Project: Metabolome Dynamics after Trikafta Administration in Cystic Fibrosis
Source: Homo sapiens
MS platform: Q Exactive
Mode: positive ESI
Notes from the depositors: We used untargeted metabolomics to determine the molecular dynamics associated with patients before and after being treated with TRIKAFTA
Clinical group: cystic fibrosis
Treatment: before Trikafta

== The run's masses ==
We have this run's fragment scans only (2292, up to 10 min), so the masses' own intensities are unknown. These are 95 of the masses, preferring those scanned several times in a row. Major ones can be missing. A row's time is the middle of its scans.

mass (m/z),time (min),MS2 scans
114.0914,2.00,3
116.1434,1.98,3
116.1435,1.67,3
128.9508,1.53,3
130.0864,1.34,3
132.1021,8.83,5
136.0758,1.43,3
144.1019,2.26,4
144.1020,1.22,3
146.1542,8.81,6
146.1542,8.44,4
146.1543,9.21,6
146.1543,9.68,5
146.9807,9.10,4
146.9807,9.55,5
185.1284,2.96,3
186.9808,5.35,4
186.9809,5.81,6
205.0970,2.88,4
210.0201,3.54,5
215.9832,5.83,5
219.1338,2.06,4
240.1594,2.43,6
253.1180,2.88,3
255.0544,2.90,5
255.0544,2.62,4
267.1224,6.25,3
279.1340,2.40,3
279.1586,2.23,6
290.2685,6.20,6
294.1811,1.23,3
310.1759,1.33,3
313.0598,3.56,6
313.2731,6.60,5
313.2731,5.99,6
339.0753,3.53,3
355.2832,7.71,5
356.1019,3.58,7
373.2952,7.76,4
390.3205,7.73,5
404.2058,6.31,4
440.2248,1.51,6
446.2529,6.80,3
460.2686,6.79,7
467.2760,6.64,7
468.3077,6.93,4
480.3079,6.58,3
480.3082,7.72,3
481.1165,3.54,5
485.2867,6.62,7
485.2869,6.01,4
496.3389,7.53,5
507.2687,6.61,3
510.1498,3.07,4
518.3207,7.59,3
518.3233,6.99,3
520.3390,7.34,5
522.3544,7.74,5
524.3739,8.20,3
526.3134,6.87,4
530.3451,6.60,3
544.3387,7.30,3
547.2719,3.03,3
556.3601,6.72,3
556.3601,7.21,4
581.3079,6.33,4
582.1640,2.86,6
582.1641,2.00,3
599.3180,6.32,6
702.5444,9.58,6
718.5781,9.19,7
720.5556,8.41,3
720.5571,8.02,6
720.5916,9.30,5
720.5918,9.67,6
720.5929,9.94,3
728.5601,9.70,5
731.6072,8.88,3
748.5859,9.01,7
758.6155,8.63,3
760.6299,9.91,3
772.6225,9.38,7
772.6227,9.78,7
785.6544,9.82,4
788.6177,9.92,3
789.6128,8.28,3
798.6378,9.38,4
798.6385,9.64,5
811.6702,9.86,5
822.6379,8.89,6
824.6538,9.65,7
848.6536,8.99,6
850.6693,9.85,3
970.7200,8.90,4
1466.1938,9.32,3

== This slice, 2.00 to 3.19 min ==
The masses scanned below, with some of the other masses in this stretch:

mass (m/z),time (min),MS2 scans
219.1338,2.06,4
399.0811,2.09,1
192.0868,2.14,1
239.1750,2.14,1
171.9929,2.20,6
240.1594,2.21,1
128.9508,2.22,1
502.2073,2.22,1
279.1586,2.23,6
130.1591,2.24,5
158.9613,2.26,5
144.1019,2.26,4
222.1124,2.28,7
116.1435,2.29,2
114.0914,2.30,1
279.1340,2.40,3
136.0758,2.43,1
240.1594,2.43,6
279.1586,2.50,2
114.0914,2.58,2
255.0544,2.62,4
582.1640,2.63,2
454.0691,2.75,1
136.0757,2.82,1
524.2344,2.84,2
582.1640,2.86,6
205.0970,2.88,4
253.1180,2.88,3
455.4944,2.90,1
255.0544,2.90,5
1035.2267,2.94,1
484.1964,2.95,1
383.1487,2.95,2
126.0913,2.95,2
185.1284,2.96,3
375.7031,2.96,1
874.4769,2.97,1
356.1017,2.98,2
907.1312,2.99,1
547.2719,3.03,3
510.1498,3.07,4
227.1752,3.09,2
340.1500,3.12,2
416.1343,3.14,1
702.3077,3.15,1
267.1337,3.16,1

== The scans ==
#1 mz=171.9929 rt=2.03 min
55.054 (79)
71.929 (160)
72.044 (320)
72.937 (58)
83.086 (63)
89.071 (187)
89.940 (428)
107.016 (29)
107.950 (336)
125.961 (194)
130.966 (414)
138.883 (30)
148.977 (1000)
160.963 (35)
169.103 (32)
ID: Reads as inorganic or metal-containing ion. Estimated probability 0.80.

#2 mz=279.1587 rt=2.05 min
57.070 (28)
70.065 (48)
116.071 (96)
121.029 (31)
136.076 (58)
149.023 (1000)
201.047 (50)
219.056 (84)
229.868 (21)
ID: Likely Dibutyl phthalate, CCCCOC(=O)c1ccccc1C(=O)OCCCC or a close isomer (C16H22O4, [M+H]+). Estimated probability 0.76.
Peak formulas, by exact mass: m/z 149.023 C8H5O3+

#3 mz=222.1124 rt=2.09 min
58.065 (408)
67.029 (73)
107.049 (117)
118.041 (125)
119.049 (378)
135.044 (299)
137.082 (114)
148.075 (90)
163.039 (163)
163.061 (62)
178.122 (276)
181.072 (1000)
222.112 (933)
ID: Composition C12H16NO3+; not identified further. Estimated probability 0.99.
Peak formulas, by exact mass: m/z 58.065 C3H8N+ | m/z 107.049 C7H7O+ | m/z 118.041 C8H6O+• | m/z 119.049 C8H7O+ | m/z 135.044 C8H7O2+ loss of C4H9NO | m/z 137.082 C8H11NO+• | m/z 148.075 C9H10NO+ loss of C3H6O2 | m/z 163.039 C9H7O3+ loss of C3H9N | m/z 178.122 C11H16NO+ loss of CO2 | m/z 222.112 C12H16NO3+ precursor

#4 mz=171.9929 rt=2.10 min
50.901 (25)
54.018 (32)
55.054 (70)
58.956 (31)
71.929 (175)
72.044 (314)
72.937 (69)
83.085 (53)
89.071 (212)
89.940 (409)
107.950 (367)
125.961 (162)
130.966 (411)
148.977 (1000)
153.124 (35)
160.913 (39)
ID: Reads as inorganic or metal-containing ion. Estimated probability 0.80.

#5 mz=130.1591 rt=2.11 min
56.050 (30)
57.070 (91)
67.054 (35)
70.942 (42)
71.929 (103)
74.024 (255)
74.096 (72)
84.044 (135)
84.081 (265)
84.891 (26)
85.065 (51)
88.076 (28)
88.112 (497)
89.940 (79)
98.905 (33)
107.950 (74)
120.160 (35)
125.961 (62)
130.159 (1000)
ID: Best ion formula, uncertain: C8H20N+.

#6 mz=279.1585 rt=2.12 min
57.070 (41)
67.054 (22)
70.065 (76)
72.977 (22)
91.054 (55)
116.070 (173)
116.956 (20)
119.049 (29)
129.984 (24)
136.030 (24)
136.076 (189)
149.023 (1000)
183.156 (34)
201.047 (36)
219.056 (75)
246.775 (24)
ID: Likely Dibutyl phthalate, CCCCOC(=O)c1ccccc1C(=O)OCCCC or a close isomer (C16H22O4, [M+H]+). Estimated probability 0.75.
Peak formulas, by exact mass: m/z 57.070 C4H9+ | m/z 91.054 C7H7+ | m/z 149.023 C8H5O3+

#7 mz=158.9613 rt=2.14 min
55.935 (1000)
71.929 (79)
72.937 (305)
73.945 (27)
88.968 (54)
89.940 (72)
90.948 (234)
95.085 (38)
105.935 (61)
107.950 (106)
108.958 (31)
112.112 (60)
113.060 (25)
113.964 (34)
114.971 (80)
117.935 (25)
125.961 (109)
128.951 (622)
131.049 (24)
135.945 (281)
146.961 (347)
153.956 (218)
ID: Reads as salt cluster ion. Estimated probability 0.80.

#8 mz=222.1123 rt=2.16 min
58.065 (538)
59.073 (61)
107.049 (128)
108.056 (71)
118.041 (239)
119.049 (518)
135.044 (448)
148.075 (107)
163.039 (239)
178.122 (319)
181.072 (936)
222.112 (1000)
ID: Composition C12H16NO3+; not identified further. Estimated probability 1.00.
Peak formulas, by exact mass: m/z 58.065 C3H8N+ | m/z 107.049 C7H7O+ | m/z 118.041 C8H6O+• | m/z 119.049 C8H7O+ | m/z 135.044 C8H7O2+ loss of C4H9NO | m/z 148.075 C9H10NO+ loss of C3H6O2 | m/z 163.039 C9H7O3+ loss of C3H9N | m/z 178.122 C11H16NO+ loss of CO2 | m/z 222.112 C12H16NO3+ precursor

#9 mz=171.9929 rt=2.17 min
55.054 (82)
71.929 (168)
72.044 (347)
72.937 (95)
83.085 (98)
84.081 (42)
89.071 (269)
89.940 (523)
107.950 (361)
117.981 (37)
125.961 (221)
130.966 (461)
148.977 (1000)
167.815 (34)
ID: Reads as inorganic or metal-containing ion. Estimated probability 0.80.

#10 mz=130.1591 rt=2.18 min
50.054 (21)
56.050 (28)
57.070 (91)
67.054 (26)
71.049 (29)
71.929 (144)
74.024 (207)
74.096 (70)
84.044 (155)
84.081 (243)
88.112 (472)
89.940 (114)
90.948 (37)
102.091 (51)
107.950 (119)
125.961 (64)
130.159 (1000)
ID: Best ion formula, uncertain: C8H20N+.

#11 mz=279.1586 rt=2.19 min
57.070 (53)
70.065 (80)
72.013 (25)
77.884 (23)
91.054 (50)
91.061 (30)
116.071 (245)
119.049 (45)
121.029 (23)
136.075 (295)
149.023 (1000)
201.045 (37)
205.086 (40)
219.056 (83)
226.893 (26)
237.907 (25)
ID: Likely Dibutyl phthalate, CCCCOC(=O)c1ccccc1C(=O)OCCCC or a close isomer (C16H22O4, [M+H]+). Estimated probability 0.75.
Peak formulas, by exact mass: m/z 57.070 C4H9+ | m/z 91.054 C7H7+ | m/z 119.049 C8H7O+ | m/z 149.023 C8H5O3+

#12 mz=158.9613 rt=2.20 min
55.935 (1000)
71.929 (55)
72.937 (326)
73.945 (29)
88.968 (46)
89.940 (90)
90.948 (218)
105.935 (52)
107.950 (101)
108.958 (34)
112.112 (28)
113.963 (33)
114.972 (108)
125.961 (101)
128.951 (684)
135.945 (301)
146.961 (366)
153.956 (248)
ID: Reads as salt cluster ion. Estimated probability 0.80.

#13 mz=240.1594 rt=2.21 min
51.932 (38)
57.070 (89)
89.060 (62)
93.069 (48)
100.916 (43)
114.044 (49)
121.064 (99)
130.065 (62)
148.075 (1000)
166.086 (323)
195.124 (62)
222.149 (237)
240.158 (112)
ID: [M+H]+ of C13H21NO3: Salbutamol, CC(C)(C)NCC(O)c1ccc(O)c(CO)c1. Much of the strong signal is not assigned to this ion.

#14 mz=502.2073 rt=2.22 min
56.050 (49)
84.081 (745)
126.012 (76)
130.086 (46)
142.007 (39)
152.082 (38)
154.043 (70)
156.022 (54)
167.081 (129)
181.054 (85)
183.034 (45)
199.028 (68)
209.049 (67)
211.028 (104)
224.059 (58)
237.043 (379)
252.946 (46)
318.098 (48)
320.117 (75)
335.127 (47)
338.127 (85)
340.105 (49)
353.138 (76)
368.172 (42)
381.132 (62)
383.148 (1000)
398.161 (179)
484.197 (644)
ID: Ion C19H32N7O7S+, likely [M+H]+ of C19H31N7O7S; structure open. Estimated probability 0.71.
Peak formulas, by exact mass: m/z 56.050 C3H6N+ | m/z 84.081 C5H10N+ | m/z 126.012 C4H4N3S+ | m/z 130.086 C6H12NO2+ | m/z 154.043 C6H8N3S+ | m/z 156.022 C5H6N3OS+ | m/z 167.081 C8H11N2O2+ | m/z 181.054 C7H9N4S+ | m/z 183.034 C6H7N4OS+ | m/z 381.132 C15H21N6O4S+ | m/z 398.161 C15H24N7O4S+ | m/z 484.197 C19H30N7O6S+ loss of H2O
Candidates for C19H31N7O7S [M+H]+, with the chance of each: CC(N)C(NC(=O)C(=NOC(C)(C)C(=O)O)c1csc(N)n1)C(=O)NCCCCC(N)C(=O)O (in silico) 0.12 | CC(N)C(NC(=O)C(=NOC(C)(C)C(=O)O)c1csc(N)n1)C(=O)NC(CCCCN)C(=O)O (in silico) 0.04 | something else 0.84

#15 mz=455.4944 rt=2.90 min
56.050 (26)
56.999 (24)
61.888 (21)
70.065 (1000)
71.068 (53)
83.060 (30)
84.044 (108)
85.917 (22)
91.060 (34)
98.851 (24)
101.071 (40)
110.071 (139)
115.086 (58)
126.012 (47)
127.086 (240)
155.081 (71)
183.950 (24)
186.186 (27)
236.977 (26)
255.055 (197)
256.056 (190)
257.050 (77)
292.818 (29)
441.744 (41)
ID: Fragments with one fitting formula: 115.086 C5H11N2O+, 84.044 C4H6NO+, 70.065 C4H8N+. Possible markers: 70.065 (proline immonium). Formula candidates: C29H63N2O+ 0.13. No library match.

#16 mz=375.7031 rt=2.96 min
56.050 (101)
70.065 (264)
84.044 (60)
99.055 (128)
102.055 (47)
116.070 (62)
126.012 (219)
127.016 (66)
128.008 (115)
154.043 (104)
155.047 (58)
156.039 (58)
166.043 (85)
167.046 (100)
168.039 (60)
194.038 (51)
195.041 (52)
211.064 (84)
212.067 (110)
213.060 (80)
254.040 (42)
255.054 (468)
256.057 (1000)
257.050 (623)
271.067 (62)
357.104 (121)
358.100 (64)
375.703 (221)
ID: Fragments with one fitting formula: 168.039 C6H6N3O3+, 116.070 C5H10NO2+, 99.055 C4H7N2O+, 84.044 C4H6NO+, 70.065 C4H8N+, 56.050 C3H6N+. Possible markers: 70.065 (proline immonium). Formula: undetermined. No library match.

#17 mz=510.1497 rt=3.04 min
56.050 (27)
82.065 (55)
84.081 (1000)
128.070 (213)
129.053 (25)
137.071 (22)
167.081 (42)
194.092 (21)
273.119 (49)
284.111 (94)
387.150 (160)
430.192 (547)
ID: Losses from the precursor: SO3 to 430.192. Fragments with one fitting formula: 84.081 C5H10N+, 82.065 C5H8N+. Possible markers: 84.081 (lysine or pipecolate immonium). Formula: undetermined. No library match.

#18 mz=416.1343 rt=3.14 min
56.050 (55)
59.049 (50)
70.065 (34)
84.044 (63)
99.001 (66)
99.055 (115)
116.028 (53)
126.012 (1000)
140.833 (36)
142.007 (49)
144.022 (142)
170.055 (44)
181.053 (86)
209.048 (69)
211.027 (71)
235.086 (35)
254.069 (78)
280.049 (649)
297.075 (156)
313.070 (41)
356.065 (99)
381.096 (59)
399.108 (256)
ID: Losses from the precursor: NH3 to 399.108. Fragments with one fitting formula: 99.055 C4H7N2O+, 84.044 C4H6NO+, 56.050 C3H6N+. Formula candidates: C13H26N3O10S+ 0.34. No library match.

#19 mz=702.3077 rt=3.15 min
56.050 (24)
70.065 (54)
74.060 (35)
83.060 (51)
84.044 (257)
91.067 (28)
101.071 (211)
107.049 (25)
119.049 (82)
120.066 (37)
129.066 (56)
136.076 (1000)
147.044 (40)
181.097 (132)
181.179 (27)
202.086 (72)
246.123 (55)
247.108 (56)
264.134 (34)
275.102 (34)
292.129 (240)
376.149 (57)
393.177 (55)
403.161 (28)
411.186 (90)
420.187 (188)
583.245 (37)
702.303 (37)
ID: Ion C32H44N7O11+, likely [M+H]+ of C32H43N7O11; structure open. Estimated probability 0.96. Likely class: Polypeptides.
Peak formulas, by exact mass: m/z 70.065 C4H8N+ | m/z 83.060 C4H7N2+ | m/z 84.044 C4H6NO+ | m/z 101.071 C4H9N2O+ | m/z 119.049 C8H7O+ | m/z 129.066 C5H9N2O2+ | m/z 136.076 C8H10NO+ | m/z 181.097 C9H13N2O2+ | m/z 202.086 C12H12NO2+ | m/z 246.123 C13H16N3O2+ | m/z 247.108 C13H15N2O3+ | m/z 702.303 C32H44N7O11+ precursor
Candidates for C32H43N7O11 [M+H]+, with the chance of each: CC(O)C(NC(=O)C(Cc1ccc(O)cc1)NC(=O)C(CCC(N)=O)NC(=O)C(CCC(N)=O)NC(=O)C(N)Cc1ccc(O)cc1)C(=O)O (in silico) 0.22 | something else 0.78

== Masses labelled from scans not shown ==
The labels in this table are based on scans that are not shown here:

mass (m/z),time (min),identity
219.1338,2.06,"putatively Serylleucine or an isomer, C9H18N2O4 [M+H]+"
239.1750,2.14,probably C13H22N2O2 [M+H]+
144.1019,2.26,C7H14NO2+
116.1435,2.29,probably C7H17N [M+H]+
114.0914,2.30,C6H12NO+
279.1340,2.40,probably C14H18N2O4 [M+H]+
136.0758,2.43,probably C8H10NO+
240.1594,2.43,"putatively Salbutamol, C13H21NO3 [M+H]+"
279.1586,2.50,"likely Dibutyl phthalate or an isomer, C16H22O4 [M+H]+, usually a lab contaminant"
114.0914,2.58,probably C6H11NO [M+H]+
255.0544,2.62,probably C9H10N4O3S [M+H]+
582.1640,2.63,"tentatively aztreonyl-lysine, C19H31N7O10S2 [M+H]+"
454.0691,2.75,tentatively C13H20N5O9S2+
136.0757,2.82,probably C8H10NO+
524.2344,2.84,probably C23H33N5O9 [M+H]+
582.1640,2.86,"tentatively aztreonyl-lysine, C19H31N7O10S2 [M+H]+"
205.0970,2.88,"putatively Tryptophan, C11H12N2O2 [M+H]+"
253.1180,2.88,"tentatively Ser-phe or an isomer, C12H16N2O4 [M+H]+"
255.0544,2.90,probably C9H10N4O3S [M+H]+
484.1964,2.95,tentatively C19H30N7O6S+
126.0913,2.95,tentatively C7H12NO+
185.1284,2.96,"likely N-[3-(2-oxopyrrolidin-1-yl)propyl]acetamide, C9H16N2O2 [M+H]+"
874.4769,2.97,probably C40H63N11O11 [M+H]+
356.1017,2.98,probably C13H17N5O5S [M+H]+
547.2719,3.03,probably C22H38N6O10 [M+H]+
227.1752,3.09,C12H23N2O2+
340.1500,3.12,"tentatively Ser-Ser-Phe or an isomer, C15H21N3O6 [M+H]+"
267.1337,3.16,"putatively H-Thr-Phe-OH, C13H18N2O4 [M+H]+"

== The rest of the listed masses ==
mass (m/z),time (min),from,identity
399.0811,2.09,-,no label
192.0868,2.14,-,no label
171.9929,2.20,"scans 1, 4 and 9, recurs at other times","probably an inorganic or metal-containing ion (perhaps background, or a peak's tail)"
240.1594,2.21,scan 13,"likely Salbutamol, C13H21NO3 [M+H]+ (the spectrum may be mixed)"
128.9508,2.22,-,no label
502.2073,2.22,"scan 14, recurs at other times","probably C19H31N7O7S [M+H]+ (perhaps background, or a peak's tail)"
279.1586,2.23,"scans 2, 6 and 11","likely Dibutyl phthalate or an isomer, C16H22O4 [M+H]+, usually a lab contaminant"
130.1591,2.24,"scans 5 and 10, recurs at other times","tentatively C8H20N+ (perhaps background, or a peak's tail)"
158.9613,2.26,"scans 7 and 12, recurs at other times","probably a salt cluster ion (perhaps background, or a peak's tail)"
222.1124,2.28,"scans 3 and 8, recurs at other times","C12H16NO3+ (perhaps background, or a peak's tail)"
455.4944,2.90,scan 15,no label
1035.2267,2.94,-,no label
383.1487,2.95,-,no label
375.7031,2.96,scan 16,no label
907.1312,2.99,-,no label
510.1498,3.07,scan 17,no label
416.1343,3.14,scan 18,no label
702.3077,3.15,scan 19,probably C32H43N7O11 [M+H]+